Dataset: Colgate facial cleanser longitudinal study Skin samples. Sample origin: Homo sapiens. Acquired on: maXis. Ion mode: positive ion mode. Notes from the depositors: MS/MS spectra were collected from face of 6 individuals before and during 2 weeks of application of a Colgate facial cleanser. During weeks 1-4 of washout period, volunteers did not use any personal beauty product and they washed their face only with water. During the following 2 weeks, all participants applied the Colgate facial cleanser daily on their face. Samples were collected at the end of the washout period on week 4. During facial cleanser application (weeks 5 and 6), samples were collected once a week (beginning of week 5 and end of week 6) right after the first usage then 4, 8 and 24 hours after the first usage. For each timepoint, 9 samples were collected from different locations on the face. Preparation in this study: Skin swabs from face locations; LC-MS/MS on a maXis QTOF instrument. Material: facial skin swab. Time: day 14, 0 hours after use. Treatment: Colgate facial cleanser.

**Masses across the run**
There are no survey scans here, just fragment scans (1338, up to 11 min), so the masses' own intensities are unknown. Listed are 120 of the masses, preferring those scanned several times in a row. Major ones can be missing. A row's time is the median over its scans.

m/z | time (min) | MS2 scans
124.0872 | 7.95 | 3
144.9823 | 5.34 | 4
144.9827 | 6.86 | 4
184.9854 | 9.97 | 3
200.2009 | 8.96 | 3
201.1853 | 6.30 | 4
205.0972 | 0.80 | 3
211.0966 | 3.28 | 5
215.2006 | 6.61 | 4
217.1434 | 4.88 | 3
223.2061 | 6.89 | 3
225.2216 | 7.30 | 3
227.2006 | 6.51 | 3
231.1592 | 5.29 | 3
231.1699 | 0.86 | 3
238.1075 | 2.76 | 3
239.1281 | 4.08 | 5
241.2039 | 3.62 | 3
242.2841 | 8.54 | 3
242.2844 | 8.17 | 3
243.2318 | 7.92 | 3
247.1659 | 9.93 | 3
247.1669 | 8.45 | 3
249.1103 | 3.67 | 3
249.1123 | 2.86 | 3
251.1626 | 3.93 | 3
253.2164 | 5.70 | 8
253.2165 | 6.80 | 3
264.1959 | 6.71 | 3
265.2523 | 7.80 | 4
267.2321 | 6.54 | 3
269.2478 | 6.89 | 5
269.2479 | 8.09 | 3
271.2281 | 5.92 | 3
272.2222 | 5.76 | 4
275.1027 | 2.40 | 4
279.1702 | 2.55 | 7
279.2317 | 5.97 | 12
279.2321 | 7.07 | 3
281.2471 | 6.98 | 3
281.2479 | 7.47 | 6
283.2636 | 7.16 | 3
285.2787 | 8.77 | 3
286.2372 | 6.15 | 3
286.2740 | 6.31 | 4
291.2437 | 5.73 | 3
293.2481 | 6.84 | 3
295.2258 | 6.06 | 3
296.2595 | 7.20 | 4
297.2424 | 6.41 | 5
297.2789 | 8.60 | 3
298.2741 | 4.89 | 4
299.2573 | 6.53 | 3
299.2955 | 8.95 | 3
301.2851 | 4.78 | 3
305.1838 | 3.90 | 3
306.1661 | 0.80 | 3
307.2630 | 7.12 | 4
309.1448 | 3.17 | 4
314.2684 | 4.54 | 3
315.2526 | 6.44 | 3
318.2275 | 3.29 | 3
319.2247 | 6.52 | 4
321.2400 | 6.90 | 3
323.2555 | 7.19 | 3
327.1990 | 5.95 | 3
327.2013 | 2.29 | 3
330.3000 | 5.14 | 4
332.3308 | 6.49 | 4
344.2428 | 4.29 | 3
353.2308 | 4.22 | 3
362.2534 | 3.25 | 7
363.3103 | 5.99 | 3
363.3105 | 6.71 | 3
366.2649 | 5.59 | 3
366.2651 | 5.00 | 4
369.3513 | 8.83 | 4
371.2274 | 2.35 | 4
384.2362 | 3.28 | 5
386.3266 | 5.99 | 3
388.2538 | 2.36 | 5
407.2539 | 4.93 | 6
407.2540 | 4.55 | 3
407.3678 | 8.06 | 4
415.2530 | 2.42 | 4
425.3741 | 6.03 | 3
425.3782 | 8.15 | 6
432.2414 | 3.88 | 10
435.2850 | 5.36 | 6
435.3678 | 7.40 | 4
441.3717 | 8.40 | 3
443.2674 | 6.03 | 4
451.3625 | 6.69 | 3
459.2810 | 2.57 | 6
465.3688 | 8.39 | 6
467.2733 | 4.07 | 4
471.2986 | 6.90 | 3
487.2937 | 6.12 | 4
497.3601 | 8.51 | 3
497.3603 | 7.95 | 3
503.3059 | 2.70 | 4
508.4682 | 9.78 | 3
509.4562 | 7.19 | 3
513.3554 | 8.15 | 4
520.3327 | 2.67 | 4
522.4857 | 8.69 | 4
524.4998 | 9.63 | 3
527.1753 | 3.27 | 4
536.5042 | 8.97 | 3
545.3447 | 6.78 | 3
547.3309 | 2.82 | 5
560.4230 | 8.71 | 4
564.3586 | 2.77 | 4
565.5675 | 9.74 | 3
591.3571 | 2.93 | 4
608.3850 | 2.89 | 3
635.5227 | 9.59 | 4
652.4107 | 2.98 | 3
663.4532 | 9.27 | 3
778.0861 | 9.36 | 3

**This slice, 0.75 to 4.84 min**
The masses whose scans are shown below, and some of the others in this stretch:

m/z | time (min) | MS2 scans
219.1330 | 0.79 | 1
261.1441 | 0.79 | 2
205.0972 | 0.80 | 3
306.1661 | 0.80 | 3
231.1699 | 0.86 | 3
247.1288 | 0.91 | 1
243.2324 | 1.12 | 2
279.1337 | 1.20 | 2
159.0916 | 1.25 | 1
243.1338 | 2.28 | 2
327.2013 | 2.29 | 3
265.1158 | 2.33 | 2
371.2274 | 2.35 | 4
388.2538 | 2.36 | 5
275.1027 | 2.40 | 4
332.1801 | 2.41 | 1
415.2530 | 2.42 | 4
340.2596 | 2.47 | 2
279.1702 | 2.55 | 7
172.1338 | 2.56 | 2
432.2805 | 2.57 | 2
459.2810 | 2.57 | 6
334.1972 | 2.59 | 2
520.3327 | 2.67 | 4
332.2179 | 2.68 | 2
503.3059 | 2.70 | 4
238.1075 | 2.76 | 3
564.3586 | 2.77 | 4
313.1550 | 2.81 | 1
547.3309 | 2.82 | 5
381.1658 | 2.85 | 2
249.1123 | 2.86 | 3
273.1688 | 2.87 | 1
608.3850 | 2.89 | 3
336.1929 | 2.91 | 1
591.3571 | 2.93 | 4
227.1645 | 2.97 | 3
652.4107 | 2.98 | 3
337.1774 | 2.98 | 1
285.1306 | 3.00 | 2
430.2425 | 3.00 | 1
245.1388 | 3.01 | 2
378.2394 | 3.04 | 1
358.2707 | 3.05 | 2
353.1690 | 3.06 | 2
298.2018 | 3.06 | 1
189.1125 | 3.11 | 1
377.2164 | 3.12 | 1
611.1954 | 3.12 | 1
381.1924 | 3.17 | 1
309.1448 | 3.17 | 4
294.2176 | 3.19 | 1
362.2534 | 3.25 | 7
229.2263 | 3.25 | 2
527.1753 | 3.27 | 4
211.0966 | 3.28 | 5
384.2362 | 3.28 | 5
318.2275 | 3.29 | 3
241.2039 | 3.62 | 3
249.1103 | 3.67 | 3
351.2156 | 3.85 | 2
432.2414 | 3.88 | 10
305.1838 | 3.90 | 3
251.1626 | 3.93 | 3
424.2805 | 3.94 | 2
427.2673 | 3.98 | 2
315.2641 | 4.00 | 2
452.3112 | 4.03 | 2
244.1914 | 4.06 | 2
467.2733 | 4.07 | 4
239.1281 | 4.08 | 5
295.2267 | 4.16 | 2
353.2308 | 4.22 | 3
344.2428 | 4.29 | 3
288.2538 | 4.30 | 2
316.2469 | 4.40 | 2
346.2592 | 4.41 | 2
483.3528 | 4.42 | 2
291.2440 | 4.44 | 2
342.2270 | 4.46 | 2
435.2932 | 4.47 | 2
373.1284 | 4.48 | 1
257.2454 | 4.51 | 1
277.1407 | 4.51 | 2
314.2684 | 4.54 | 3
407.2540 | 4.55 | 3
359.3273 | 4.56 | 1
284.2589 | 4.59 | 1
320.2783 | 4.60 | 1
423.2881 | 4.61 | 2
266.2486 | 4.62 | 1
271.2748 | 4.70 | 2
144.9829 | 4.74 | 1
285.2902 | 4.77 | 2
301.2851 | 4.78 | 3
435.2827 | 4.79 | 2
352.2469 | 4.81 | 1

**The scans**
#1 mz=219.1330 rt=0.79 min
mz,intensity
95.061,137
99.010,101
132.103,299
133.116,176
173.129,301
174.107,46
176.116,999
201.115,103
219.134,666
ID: Assigned product ions: 173.129 C8H17N2O2+, 132.103 C6H14NO2+, 95.061 C5H7N2+. Ion C9H19N2O4+, likely [M+H]+ of C9H18N2O4; structure open. Estimated probability 0.95. Class: Carboxylic acids and derivatives.
Chance of each structure for C9H18N2O4 [M+H]+: 19% Serylleucine, CC(C)CC(NC(=O)C(N)CO)C(=O)O | 81% not listed

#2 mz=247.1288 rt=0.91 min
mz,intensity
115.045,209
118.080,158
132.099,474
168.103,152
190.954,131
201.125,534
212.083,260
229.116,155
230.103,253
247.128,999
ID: Precursor loses NH3 to 230.103, CH2O2 to 201.125. Assigned product ions: 230.103 C10H16NO5+, 201.125 C9H17N2O3+, 168.103 C9H14NO2+. Best ion formula, uncertain: C10H19N2O5+.

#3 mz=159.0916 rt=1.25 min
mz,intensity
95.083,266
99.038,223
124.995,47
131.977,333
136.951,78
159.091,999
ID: Best ion formula, uncertain: C10H11N2+.

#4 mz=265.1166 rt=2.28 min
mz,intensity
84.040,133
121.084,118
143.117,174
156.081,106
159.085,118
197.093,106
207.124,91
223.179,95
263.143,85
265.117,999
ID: The ion is C11H18N2NaO4+. Another ion of the same compound would help confirm this.

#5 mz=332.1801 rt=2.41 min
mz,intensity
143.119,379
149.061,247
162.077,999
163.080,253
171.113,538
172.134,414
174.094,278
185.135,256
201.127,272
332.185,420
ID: Best ion formula, uncertain: C14H26N3O6+. This scan alone may not settle the call. Estimated probability 0.81.

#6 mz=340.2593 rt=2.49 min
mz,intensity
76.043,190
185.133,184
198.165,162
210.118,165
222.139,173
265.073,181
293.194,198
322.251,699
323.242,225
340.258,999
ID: Precursor loses H2O to 322.251. The ion is C18H34N3O3+. This scan alone may not settle the call.

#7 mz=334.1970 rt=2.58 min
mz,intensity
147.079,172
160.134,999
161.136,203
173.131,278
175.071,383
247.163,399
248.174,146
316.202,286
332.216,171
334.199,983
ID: Ion C14H28N3O6+, likely [M+H]+ of C14H27N3O6; structure open. Estimated probability 0.93. Class: Polypeptides. This scan alone may not settle the call.
Chance of each structure for C14H27N3O6 [M+H]+: 11% CCOC(=O)C(CC(C)C)NC(=O)C(CO)NC(=O)C(N)CO (in silico) | 89% not listed

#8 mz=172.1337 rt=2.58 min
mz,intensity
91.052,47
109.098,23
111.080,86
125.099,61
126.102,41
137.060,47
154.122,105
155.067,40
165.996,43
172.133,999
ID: Fragment formulas: 154.122 C9H16NO+, 111.080 C7H11O+. The ion is C9H18NO2+. Possibly formed in the source.

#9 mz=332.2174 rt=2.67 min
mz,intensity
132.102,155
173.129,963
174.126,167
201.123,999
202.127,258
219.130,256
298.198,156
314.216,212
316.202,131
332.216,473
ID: Fragment formulas: 201.123 C9H17N2O3+, 173.129 C8H17N2O2+, 132.102 C6H14NO2+. Best ion formula, uncertain: C15H30N3O5+. Estimated probability 0.63.
Chance of each structure for C15H29N3O5 [M+H]+: 19% Ser-Leu-Leu, CC(C)CC(NC(=O)C(CC(C)C)NC(=O)C(N)CO)C(=O)O | 10% Ser-Ile-Ile, CCC(C)C(NC(=O)C(NC(=O)C(N)CO)C(C)CC)C(=O)O | 8% Ser-Ile-Leu, CCC(C)C(NC(=O)C(N)CO)C(=O)NC(CC(C)C)C(=O)O | 7% Ser-Leu-Ile, CCC(C)C(NC(=O)C(CC(C)C)NC(=O)C(N)CO)C(=O)O | 7% Thr-Val-Leu, CC(C)CC(NC(=O)C(NC(=O)C(N)C(C)O)C(C)C)C(=O)O | 49% not listed

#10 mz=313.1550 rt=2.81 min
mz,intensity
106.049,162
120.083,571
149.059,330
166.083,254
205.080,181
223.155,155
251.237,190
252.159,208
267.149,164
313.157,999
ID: Precursor loses CH2O2 to 267.149. Best ion formula, uncertain: C18H21N2O3+.

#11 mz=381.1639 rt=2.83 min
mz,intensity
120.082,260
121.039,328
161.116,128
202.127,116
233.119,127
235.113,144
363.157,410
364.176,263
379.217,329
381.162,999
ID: Precursor loses H2O to 363.157. By mass alone: 120.082 C8H10N+. Possible markers: 120.082 (phenylalanine immonium). No formula scored well. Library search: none.

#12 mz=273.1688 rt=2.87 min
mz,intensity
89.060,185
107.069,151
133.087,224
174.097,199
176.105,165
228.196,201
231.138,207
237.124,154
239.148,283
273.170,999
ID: By mass alone: 107.069 C4H11O3+, 89.060 C4H9O2+. Possible markers: 89.060 (polyethylene glycol unit). No formula scored well. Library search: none.

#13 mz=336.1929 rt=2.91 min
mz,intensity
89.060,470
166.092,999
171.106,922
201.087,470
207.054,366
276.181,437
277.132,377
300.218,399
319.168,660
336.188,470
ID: Precursor loses NH3 to 319.168, HCl to 300.218. By mass alone: 89.060 C4H9O2+. Possible markers: 89.060 (polyethylene glycol unit). No formula scored well. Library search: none.

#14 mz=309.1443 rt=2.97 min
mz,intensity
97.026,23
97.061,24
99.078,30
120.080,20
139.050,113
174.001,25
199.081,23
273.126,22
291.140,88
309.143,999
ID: No formula scored well. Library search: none.

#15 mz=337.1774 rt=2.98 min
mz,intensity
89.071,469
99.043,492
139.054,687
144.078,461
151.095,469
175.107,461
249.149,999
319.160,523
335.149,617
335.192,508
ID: By mass alone: 89.071 C3H9N2O+. No formula scored well. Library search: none.

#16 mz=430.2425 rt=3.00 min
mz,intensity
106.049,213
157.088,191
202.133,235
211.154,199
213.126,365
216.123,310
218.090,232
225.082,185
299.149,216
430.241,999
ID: By mass alone: 106.049 C3H8NO3+. No formula scored well. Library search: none.

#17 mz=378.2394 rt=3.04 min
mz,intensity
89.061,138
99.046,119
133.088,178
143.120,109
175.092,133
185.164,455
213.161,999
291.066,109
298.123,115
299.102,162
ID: By mass alone: 89.061 C4H9O2+. No formula scored well. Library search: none.

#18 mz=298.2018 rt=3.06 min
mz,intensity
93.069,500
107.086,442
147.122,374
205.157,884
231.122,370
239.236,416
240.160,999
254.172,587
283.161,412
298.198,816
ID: By mass alone: 107.086 C8H11+. No formula scored well. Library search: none.

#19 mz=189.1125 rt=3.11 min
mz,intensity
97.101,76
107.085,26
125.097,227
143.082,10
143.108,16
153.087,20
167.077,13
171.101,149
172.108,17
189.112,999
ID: The precursor loses H2O (water) to 171.101. Azelaic acid, C9H16O4, [M+H]+, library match (level 2). SMILES O=C(O)CCCCCCCC(=O)O Lipid shorthand: FA 9:1;O2.

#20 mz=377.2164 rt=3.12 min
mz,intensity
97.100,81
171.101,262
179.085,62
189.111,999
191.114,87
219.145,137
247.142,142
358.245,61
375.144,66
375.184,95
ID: Elutes with scan 19, and the two masses fit one molecule, C9H16O4, as [M+H]+ there and [2M+H]+ here. So this ion is probably C18H33O8+.

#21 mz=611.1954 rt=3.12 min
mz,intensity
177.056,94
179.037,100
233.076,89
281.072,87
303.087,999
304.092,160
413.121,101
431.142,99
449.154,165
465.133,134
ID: [M+H]+ of C28H34O15; a weak lead is Hesperidin, COc1ccc(C2CC(=O)c3c(O)cc(OC4OC(COC5OC(C)C(O)C(O)C5O)C(O)C(O)C4O)cc3O2)cc1O or something close to it. Estimated probability 0.64. Class: Flavonoids.

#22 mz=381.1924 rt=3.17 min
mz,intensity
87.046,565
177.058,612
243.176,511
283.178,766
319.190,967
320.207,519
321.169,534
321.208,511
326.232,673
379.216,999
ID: By mass alone: 87.046 C4H7O2+. No formula scored well. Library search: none.

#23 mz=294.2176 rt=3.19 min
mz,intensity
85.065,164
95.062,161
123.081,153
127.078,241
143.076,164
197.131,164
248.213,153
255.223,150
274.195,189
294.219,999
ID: Precursor loses CH2O2 to 248.213. By mass alone: 95.062 C5H7N2+. No formula scored well. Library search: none.

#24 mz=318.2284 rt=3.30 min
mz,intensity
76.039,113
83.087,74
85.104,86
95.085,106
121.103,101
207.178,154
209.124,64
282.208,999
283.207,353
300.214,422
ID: Precursor loses 2 H2O to 282.208. Best ion formula, uncertain: C16H32NO5+. This scan alone may not settle the call. Estimated probability 0.82.

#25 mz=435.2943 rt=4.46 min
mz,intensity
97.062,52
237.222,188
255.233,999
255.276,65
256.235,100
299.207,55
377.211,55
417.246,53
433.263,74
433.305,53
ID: Precursor loses C6H12O6 to 255.233. Best ion formula, uncertain: C22H43O8+. Estimated probability 0.58.
Chance of each structure for C22H42O8 [M+H]+: 19% 16-(beta-glucopyranosyloxy)hexadecanoic acid, O=C(O)CCCCCCCCCCCCCCCOC1OC(CO)C(O)C(O)C1O | 81% not listed

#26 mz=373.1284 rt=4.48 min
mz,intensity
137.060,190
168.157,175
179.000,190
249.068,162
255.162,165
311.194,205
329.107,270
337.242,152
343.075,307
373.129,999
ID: The ion is C20H21O7+. This scan alone may not settle the call. Much of the strong signal is not assigned to this ion.

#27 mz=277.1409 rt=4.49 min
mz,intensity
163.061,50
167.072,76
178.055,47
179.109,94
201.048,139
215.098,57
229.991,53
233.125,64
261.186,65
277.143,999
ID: Best ion formula, uncertain: C14H22NaO4+. This scan alone may not settle the call.

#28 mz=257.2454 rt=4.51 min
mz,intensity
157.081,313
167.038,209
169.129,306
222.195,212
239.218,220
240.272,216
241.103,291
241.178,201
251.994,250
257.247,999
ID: Best ion formula, uncertain: C16H33O2+. This scan alone may not settle the call. Much of the strong signal is not assigned to this ion.

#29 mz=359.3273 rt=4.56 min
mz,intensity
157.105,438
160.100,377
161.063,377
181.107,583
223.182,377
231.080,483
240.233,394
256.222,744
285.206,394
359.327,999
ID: The ion is C20H43N2O3+. This scan alone may not settle the call. Much of the strong signal is not assigned to this ion.

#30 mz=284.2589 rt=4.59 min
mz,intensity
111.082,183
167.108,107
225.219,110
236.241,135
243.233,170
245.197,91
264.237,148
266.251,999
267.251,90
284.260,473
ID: Fragment formulas: 243.233 C15H31O2+, 111.082 C7H11O+. Best ion formula, uncertain: C17H34NO2+.

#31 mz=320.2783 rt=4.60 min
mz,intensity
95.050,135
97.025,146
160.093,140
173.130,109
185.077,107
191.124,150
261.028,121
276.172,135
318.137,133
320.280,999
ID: Best ion formula, uncertain: C17H38NO4+. This scan alone may not settle the call.

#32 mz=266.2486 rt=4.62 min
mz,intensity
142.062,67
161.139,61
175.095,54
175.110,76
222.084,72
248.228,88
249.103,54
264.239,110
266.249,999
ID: Best ion formula, uncertain: C17H32NO+. This scan alone may not settle the call.

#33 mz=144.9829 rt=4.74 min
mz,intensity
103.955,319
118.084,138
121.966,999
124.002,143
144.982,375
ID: Best ion formula, uncertain: C5H2N2NaS+. Much of the strong signal is not assigned to this ion.

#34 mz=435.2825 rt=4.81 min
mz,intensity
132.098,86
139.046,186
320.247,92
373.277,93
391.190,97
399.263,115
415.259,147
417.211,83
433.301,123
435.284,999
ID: Precursor loses 2 H2O to 399.263. No formula scored well. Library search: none.

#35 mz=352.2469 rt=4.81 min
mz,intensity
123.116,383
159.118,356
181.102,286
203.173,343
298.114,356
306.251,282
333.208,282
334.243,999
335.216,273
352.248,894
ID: Assigned ions: 181.102 C14H13+, 159.118 C12H15+, 123.116 C9H15+. Best ion formula, uncertain: C20H34NO4+. Much of the strong signal is not assigned to this ion.

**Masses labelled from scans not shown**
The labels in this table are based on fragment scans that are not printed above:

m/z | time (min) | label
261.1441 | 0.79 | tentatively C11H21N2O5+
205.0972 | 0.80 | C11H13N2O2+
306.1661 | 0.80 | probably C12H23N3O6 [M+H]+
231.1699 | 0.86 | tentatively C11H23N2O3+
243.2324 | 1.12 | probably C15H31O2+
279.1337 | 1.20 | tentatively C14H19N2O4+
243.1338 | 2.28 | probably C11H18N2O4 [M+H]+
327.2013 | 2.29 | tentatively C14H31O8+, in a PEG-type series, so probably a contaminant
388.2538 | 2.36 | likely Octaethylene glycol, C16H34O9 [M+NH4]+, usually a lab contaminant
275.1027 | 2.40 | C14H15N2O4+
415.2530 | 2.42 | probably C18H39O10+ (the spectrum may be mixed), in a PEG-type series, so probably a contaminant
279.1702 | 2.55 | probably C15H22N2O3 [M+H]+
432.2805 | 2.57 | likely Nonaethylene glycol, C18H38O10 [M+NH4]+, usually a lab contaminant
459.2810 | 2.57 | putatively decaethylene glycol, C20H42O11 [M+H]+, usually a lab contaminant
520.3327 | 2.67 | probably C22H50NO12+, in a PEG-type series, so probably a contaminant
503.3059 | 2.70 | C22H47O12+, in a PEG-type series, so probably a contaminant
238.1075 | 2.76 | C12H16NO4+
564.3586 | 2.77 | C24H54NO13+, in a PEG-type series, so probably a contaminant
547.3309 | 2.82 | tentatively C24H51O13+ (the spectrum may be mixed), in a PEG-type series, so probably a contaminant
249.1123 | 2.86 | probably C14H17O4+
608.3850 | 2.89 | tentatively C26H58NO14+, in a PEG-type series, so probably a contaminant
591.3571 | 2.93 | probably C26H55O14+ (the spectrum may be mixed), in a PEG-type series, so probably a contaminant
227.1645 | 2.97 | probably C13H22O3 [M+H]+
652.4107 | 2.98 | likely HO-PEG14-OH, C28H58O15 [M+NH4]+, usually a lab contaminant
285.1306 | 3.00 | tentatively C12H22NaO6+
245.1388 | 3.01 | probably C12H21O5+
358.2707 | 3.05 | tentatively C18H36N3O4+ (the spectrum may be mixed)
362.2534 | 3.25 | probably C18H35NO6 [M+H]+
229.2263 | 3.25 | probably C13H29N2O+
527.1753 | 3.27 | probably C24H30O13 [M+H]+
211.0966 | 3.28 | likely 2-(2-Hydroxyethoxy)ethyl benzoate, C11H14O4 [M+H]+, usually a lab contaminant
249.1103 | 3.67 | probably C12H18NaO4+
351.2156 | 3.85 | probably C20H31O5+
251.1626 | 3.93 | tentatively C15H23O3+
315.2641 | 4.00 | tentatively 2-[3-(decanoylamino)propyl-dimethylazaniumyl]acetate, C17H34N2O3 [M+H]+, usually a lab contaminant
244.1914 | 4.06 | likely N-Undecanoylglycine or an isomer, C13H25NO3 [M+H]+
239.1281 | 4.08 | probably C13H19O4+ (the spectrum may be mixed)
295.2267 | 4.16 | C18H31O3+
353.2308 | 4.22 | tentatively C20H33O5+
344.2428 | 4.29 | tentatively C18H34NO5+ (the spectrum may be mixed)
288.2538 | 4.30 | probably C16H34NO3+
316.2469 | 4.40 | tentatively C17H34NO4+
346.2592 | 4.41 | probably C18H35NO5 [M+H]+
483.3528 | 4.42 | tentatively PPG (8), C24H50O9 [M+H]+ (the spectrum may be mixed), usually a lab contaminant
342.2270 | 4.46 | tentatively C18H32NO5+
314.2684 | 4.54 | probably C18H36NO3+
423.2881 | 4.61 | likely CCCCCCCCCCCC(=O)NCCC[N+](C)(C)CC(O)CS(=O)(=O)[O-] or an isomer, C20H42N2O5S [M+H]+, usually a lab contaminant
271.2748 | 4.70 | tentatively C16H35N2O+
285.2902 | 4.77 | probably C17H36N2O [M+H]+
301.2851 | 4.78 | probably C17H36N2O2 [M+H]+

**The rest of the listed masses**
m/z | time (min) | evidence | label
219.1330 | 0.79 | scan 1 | probably C9H18N2O4 [M+H]+
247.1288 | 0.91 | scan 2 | tentatively C10H19N2O5+
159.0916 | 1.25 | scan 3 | tentatively C10H11N2+
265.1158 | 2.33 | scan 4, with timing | probably [M+Na]+ of the molecule that gives 243.1338 (C11H18N2O4)
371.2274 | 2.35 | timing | probably [M+H]+ of the molecule that gives 388.2538 (likely Octaethylene glycol), usually a lab contaminant
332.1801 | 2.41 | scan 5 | tentatively C14H26N3O6+
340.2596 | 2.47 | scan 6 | probably C18H34N3O3+
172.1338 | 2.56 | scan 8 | probably C9H18NO2+
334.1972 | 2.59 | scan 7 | probably C14H27N3O6 [M+H]+
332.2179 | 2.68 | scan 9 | tentatively C15H30N3O5+
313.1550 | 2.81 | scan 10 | tentatively C18H21N2O3+
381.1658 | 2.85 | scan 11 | unlabelled
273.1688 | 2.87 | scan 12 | unlabelled
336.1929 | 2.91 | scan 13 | unlabelled
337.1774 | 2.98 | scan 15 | unlabelled
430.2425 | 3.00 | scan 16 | unlabelled
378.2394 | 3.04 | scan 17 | unlabelled
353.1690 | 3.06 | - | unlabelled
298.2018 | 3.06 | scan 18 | unlabelled
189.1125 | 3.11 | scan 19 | putatively Azelaic acid, C9H16O4 [M+H]+
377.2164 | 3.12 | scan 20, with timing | probably [2M+H]+ of the molecule that gives 189.1125 (putatively Azelaic acid)
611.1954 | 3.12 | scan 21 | tentatively Hesperidin or an isomer, C28H34O15 [M+H]+
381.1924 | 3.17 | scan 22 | unlabelled
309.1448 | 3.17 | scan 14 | unlabelled
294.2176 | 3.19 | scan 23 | unlabelled
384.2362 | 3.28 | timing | probably [M+Na]+ of the molecule that gives 362.2534 (C18H35NO6)
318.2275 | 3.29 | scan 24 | tentatively C16H32NO5+
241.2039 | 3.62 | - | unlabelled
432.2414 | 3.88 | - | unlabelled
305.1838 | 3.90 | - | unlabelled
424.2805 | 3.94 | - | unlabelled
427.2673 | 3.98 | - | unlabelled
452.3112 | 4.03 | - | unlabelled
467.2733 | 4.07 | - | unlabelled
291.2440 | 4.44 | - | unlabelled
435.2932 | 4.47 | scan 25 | tentatively C22H43O8+
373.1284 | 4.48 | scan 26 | probably C20H21O7+ (the spectrum may be mixed)
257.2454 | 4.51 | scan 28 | tentatively C16H33O2+ (the spectrum may be mixed)
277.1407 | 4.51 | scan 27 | tentatively C14H22NaO4+
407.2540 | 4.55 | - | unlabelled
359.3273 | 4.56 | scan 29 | probably C20H43N2O3+ (the spectrum may be mixed)
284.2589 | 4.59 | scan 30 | tentatively C17H34NO2+
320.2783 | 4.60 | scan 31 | tentatively C17H38NO4+
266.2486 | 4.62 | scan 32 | tentatively C17H32NO+
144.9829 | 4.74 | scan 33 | tentatively C5H2N2NaS+ (the spectrum may be mixed)
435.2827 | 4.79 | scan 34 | unlabelled
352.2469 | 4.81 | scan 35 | tentatively C20H34NO4+ (the spectrum may be mixed)

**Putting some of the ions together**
- At 2.28 min, 2 masses probably come from one molecule, C11H18N2O4: 243.1338 [M+H]+ and 265.1158 [M+Na]+.
- At 2.36 min, 2 masses probably come from one molecule, likely Octaethylene glycol (C16H34O9), usually a lab contaminant: 388.2538 [M+NH4]+ and 371.2274 [M+H]+.
- At 3.11 min, 2 masses probably come from one molecule, putatively Azelaic acid (C9H16O4): 189.1125 [M+H]+ and 377.2164 [2M+H]+.
- At 3.25 min, 2 masses probably come from one molecule, C18H35NO6: 362.2534 [M+H]+ and 384.2362 [M+Na]+.